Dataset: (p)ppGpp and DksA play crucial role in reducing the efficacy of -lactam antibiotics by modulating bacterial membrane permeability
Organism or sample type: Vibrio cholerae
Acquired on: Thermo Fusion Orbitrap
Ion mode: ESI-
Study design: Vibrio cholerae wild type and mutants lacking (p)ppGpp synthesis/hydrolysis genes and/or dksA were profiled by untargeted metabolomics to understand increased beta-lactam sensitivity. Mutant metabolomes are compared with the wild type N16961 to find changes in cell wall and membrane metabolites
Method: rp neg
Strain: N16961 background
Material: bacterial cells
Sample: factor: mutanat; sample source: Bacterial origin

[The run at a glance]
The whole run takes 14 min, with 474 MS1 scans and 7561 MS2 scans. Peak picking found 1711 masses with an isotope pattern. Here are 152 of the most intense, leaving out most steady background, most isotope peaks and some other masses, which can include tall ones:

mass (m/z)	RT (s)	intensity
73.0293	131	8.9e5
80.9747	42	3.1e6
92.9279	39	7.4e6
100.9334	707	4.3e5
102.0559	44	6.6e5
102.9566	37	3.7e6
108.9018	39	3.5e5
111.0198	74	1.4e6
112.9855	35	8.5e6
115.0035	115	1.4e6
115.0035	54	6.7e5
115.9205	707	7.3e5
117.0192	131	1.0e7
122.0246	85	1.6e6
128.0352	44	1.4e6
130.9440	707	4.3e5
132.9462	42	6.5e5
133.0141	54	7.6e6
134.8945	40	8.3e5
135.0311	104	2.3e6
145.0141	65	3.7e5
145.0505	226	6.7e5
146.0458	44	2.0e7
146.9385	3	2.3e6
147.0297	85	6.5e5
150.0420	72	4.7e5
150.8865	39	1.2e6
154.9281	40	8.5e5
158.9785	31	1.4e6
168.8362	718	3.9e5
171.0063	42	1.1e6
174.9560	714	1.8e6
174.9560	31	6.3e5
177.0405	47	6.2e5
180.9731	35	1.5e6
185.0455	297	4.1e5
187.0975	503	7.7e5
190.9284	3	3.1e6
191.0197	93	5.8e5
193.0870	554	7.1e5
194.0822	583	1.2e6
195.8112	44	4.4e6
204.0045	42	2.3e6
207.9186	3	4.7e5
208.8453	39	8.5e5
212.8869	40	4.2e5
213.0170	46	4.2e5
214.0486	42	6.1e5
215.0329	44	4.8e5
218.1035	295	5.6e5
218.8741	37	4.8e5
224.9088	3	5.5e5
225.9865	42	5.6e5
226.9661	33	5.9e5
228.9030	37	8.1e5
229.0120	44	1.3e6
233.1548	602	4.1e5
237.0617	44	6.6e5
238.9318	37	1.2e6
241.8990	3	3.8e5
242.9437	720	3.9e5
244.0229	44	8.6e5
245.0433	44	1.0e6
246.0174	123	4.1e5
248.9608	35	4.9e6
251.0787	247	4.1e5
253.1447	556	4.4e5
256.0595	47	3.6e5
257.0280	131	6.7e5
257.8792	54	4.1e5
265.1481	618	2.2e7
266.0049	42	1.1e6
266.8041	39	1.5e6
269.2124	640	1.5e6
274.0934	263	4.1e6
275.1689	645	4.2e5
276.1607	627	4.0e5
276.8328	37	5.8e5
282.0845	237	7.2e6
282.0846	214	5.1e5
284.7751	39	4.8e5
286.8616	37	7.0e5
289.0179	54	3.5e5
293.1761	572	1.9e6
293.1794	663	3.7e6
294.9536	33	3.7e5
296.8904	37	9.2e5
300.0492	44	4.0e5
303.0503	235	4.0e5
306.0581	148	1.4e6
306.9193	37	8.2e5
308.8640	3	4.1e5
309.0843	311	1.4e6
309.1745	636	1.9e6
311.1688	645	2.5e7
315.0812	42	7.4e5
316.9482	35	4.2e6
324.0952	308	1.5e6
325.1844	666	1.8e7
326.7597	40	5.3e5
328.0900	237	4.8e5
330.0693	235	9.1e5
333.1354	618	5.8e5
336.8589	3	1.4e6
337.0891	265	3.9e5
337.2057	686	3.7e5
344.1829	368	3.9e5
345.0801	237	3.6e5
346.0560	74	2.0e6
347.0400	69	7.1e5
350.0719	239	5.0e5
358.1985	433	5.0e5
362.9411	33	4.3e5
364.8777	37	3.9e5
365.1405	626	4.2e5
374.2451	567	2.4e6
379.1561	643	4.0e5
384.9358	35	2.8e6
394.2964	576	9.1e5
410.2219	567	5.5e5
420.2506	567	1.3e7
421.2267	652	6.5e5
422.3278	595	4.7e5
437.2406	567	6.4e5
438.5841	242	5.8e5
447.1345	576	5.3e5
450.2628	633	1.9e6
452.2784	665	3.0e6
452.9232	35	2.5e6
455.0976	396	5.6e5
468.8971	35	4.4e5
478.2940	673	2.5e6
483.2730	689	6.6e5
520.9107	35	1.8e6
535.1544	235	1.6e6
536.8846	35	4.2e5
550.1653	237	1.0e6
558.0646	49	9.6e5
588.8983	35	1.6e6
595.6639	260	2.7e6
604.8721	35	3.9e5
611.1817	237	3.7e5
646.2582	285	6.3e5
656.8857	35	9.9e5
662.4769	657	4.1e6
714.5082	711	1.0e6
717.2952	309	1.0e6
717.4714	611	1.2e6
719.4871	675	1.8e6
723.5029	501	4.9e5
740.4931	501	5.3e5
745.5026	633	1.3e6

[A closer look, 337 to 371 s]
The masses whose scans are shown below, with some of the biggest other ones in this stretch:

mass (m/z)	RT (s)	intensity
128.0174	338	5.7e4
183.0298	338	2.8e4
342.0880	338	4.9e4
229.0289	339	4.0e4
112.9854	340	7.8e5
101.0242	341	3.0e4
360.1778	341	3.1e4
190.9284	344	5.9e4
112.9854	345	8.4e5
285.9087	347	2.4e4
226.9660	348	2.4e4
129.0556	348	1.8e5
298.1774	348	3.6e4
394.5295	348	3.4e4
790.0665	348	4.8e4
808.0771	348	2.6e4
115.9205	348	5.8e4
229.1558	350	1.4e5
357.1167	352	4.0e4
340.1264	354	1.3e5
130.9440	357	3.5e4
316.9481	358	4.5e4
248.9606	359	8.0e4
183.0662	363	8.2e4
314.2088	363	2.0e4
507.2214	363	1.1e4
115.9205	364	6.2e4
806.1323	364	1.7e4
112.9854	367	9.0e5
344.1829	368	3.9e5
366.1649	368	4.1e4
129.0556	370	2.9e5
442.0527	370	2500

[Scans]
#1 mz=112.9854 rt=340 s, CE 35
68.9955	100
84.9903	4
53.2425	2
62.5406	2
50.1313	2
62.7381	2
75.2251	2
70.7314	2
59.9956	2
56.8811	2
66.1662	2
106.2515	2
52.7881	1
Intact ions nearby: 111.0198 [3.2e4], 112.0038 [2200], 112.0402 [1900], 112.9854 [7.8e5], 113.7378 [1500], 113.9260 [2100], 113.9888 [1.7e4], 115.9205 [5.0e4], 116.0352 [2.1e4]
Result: Tentatively Trifluoroacetic acid, O=C(O)C(F)(F)F (C2HF3O2, [M-H]-). Class: Carboxylic acids and derivatives.
Possible structures for C2HF3O2 [M-H]- (probability):
Trifluoroacetic acid, O=C(O)C(F)(F)F 0.60
none of these 0.40
Peak assignments:
68.9955: CF3- (CO2 lost)

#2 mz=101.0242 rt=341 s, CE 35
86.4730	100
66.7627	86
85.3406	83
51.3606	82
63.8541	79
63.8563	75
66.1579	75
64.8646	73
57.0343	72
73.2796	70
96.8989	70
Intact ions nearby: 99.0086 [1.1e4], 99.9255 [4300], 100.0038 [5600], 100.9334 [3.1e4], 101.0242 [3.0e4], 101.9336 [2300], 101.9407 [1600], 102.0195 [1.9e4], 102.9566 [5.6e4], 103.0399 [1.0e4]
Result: Tentative composition C4H5O3-. Possibly formed in the source. Much of the strong signal is not assigned to this ion. The spectrum may be mixed.

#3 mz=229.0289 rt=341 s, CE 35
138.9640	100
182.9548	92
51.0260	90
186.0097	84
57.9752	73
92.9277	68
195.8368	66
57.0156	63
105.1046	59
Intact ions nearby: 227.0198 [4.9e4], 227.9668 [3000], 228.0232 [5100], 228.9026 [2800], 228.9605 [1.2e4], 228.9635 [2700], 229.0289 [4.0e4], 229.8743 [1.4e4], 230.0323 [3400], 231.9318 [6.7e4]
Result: Tentative composition C8H9N2O4S-. This scan alone may not settle the call. Much of the strong signal is not assigned to this ion.

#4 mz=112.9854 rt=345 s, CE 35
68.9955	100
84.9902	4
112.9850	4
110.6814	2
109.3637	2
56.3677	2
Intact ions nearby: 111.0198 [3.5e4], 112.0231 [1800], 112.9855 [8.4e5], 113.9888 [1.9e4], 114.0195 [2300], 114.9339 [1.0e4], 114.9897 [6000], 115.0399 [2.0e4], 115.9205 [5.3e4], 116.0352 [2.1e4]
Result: Likely Trifluoroacetic acid, O=C(O)C(F)(F)F (C2HF3O2, [M-H]-). Class: Carboxylic acids and derivatives.
Possible structures for C2HF3O2 [M-H]- (probability):
Trifluoroacetic acid, O=C(O)C(F)(F)F 0.81
none of these 0.19
Peak assignments:
68.9955: CF3- (CO2 lost)
84.9902: CF3O- (CO lost)
112.9850: C2F3O2- (precursor)

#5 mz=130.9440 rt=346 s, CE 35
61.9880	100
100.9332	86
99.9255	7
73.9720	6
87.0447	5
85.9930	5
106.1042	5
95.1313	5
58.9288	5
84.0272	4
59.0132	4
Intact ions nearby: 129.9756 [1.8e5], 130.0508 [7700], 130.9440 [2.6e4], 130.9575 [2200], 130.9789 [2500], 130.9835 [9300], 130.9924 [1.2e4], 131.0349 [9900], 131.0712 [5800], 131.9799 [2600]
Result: Likely inorganic or metal-containing ion. The spectrum may be mixed.

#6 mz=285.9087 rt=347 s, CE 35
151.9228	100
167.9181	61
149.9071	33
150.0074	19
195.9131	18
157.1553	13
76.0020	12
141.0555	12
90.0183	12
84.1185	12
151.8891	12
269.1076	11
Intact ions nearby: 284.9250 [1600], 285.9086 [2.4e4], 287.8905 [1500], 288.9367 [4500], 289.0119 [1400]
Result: Likely inorganic or metal-containing ion.

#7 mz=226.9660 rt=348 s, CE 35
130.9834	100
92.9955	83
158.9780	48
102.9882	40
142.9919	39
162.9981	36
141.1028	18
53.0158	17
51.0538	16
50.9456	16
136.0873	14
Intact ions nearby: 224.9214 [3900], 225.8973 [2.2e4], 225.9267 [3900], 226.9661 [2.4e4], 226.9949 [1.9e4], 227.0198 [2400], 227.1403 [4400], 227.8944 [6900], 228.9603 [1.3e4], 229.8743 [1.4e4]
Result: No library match. No confident formula. The spectrum may be mixed.

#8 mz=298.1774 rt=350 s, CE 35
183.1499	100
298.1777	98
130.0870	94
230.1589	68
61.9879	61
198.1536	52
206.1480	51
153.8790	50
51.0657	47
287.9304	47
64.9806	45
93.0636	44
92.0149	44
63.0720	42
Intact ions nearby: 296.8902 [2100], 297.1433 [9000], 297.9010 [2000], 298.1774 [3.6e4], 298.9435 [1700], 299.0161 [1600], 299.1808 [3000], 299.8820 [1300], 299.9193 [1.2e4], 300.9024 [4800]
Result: Tentative composition C14H24N3O4-. This scan alone may not settle the call. Much of the strong signal is not assigned to this ion.

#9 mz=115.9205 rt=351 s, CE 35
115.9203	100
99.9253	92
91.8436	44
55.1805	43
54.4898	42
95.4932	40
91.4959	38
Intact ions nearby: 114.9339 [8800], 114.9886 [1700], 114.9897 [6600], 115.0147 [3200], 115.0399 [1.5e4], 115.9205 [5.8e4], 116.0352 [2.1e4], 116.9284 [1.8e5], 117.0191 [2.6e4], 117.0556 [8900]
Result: Likely inorganic or metal-containing ion. This scan alone may not settle the call.

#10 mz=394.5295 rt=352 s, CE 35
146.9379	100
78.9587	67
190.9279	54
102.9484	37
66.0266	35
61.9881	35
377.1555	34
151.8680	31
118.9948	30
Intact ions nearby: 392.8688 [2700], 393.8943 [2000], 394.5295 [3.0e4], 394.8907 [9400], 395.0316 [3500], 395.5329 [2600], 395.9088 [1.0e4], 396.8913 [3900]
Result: Likely inorganic or metal-containing ion.

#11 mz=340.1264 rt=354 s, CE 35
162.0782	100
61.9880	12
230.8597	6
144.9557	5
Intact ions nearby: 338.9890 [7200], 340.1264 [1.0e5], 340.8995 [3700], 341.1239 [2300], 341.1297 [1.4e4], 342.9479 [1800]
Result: Composition C13H18N5O6-; not identified further.
Peak assignments:
162.0782: C7H8N5-

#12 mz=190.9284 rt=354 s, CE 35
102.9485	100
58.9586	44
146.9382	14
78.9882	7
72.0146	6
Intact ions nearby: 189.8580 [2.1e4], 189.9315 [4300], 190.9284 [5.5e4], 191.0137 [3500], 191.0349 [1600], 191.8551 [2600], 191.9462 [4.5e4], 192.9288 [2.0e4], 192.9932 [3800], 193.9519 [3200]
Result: Likely inorganic or metal-containing ion.

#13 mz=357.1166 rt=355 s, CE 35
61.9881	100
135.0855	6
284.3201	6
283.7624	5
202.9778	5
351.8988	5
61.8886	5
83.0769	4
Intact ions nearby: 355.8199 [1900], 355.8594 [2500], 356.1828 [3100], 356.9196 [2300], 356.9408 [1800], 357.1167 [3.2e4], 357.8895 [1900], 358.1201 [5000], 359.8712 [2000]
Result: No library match. No confident formula.

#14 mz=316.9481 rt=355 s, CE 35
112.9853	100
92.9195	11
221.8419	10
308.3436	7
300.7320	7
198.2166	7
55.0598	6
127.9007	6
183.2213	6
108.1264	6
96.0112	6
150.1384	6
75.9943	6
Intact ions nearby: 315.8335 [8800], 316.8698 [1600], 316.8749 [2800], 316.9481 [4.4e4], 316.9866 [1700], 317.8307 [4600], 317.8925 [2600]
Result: Likely inorganic or metal-containing ion. This scan alone may not settle the call.

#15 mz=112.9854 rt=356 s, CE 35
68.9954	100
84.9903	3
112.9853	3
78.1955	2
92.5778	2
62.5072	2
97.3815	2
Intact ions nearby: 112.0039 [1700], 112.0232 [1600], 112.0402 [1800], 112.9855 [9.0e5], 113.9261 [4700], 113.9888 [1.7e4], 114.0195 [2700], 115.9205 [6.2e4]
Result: Likely Trifluoroacetic acid, O=C(O)C(F)(F)F (C2HF3O2, [M-H]-). Class: Carboxylic acids and derivatives.
Possible structures for C2HF3O2 [M-H]- (probability):
Trifluoroacetic acid, O=C(O)C(F)(F)F 0.81
none of these 0.19
Peak assignments:
68.9954: CF3- (CO2 lost)
112.9853: C2F3O2- (precursor)

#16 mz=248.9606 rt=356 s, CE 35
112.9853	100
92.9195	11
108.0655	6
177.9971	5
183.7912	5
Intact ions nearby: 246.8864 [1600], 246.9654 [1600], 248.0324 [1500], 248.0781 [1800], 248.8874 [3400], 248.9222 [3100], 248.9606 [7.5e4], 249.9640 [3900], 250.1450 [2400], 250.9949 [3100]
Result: Likely inorganic or metal-containing ion.

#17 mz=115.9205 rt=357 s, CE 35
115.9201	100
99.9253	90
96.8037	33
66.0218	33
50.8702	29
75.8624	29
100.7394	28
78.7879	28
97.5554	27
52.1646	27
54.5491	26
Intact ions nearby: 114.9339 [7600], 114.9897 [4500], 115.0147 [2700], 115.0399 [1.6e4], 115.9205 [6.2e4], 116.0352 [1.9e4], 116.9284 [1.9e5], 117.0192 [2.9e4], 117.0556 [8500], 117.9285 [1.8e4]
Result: Likely inorganic or metal-containing ion. This scan alone may not settle the call.

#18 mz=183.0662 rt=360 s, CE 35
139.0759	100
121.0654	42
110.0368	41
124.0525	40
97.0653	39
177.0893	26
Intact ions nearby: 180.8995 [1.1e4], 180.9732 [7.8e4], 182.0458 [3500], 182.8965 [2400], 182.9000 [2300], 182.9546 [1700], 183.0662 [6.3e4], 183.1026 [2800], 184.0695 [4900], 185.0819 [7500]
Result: Likely formula C9H12O4 ([M-H]-, ion C9H11O4-).
Peak assignments:
97.0653: C6H9O- (C3H2O3 lost)
110.0368: C6H6O2-•
121.0654: C8H9O- (CH2O3 lost)
124.0525: C7H8O2-•
139.0759: C8H11O2- (CO2 lost)

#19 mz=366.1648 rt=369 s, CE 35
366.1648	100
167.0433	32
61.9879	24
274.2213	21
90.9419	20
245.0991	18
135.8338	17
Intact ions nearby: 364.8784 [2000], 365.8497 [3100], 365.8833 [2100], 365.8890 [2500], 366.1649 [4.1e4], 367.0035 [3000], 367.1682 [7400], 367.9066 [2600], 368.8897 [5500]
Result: Composition C15H25N3NaO6-; not identified further. Another ion of the same compound would help confirm this.
Peak assignments:
167.0433: C5H8N2NaO3-
366.1648: C15H25N3NaO6- (precursor)

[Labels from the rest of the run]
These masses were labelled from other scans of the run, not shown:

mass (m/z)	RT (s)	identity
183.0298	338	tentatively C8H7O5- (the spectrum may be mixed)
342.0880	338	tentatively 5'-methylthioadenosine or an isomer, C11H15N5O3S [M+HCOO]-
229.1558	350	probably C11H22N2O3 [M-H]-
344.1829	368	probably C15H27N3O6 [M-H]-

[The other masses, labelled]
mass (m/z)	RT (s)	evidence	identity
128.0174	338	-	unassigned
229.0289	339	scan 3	tentatively C8H9N2O4S- (the spectrum may be mixed)
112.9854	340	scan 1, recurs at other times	tentatively Trifluoroacetic acid, C2HF3O2 [M-H]-, usually a lab contaminant (perhaps background, or a peak's tail)
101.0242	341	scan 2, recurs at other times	tentatively C4H5O3- (the spectrum may be mixed) (perhaps background, or a peak's tail)
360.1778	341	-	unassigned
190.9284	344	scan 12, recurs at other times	probably an inorganic or metal-containing ion (perhaps background, or a peak's tail)
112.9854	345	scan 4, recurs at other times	likely Trifluoroacetic acid, C2HF3O2 [M-H]-, usually a lab contaminant (perhaps background, or a peak's tail)
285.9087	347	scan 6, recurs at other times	probably an inorganic or metal-containing ion (perhaps background, or a peak's tail)
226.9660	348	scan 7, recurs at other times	unassigned (perhaps background, or a peak's tail)
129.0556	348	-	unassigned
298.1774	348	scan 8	tentatively C14H24N3O4- (the spectrum may be mixed)
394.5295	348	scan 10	probably an inorganic or metal-containing ion
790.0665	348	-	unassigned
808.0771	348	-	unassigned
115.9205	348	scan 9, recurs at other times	probably an inorganic or metal-containing ion (perhaps background, or a peak's tail)
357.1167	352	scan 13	unassigned
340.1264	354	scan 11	C13H18N5O6-
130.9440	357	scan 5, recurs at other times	probably an inorganic or metal-containing ion (perhaps background, or a peak's tail)
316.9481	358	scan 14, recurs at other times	probably an inorganic or metal-containing ion (perhaps background, or a peak's tail)
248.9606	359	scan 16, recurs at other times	probably an inorganic or metal-containing ion (perhaps background, or a peak's tail)
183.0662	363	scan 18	probably C9H12O4 [M-H]-
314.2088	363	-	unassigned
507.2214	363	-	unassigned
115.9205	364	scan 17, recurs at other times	probably an inorganic or metal-containing ion (perhaps background, or a peak's tail)
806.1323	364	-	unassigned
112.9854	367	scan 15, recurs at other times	likely Trifluoroacetic acid, C2HF3O2 [M-H]-, usually a lab contaminant (perhaps background, or a peak's tail)
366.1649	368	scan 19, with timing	probably [M+Na-2H]- of the molecule that gives 344.1829 (C15H27N3O6)
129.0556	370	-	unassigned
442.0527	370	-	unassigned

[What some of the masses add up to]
- At 368 s, 2 masses probably come from one molecule, C15H27N3O6: 344.1829 [M-H]- and 366.1649 [M+Na-2H]-.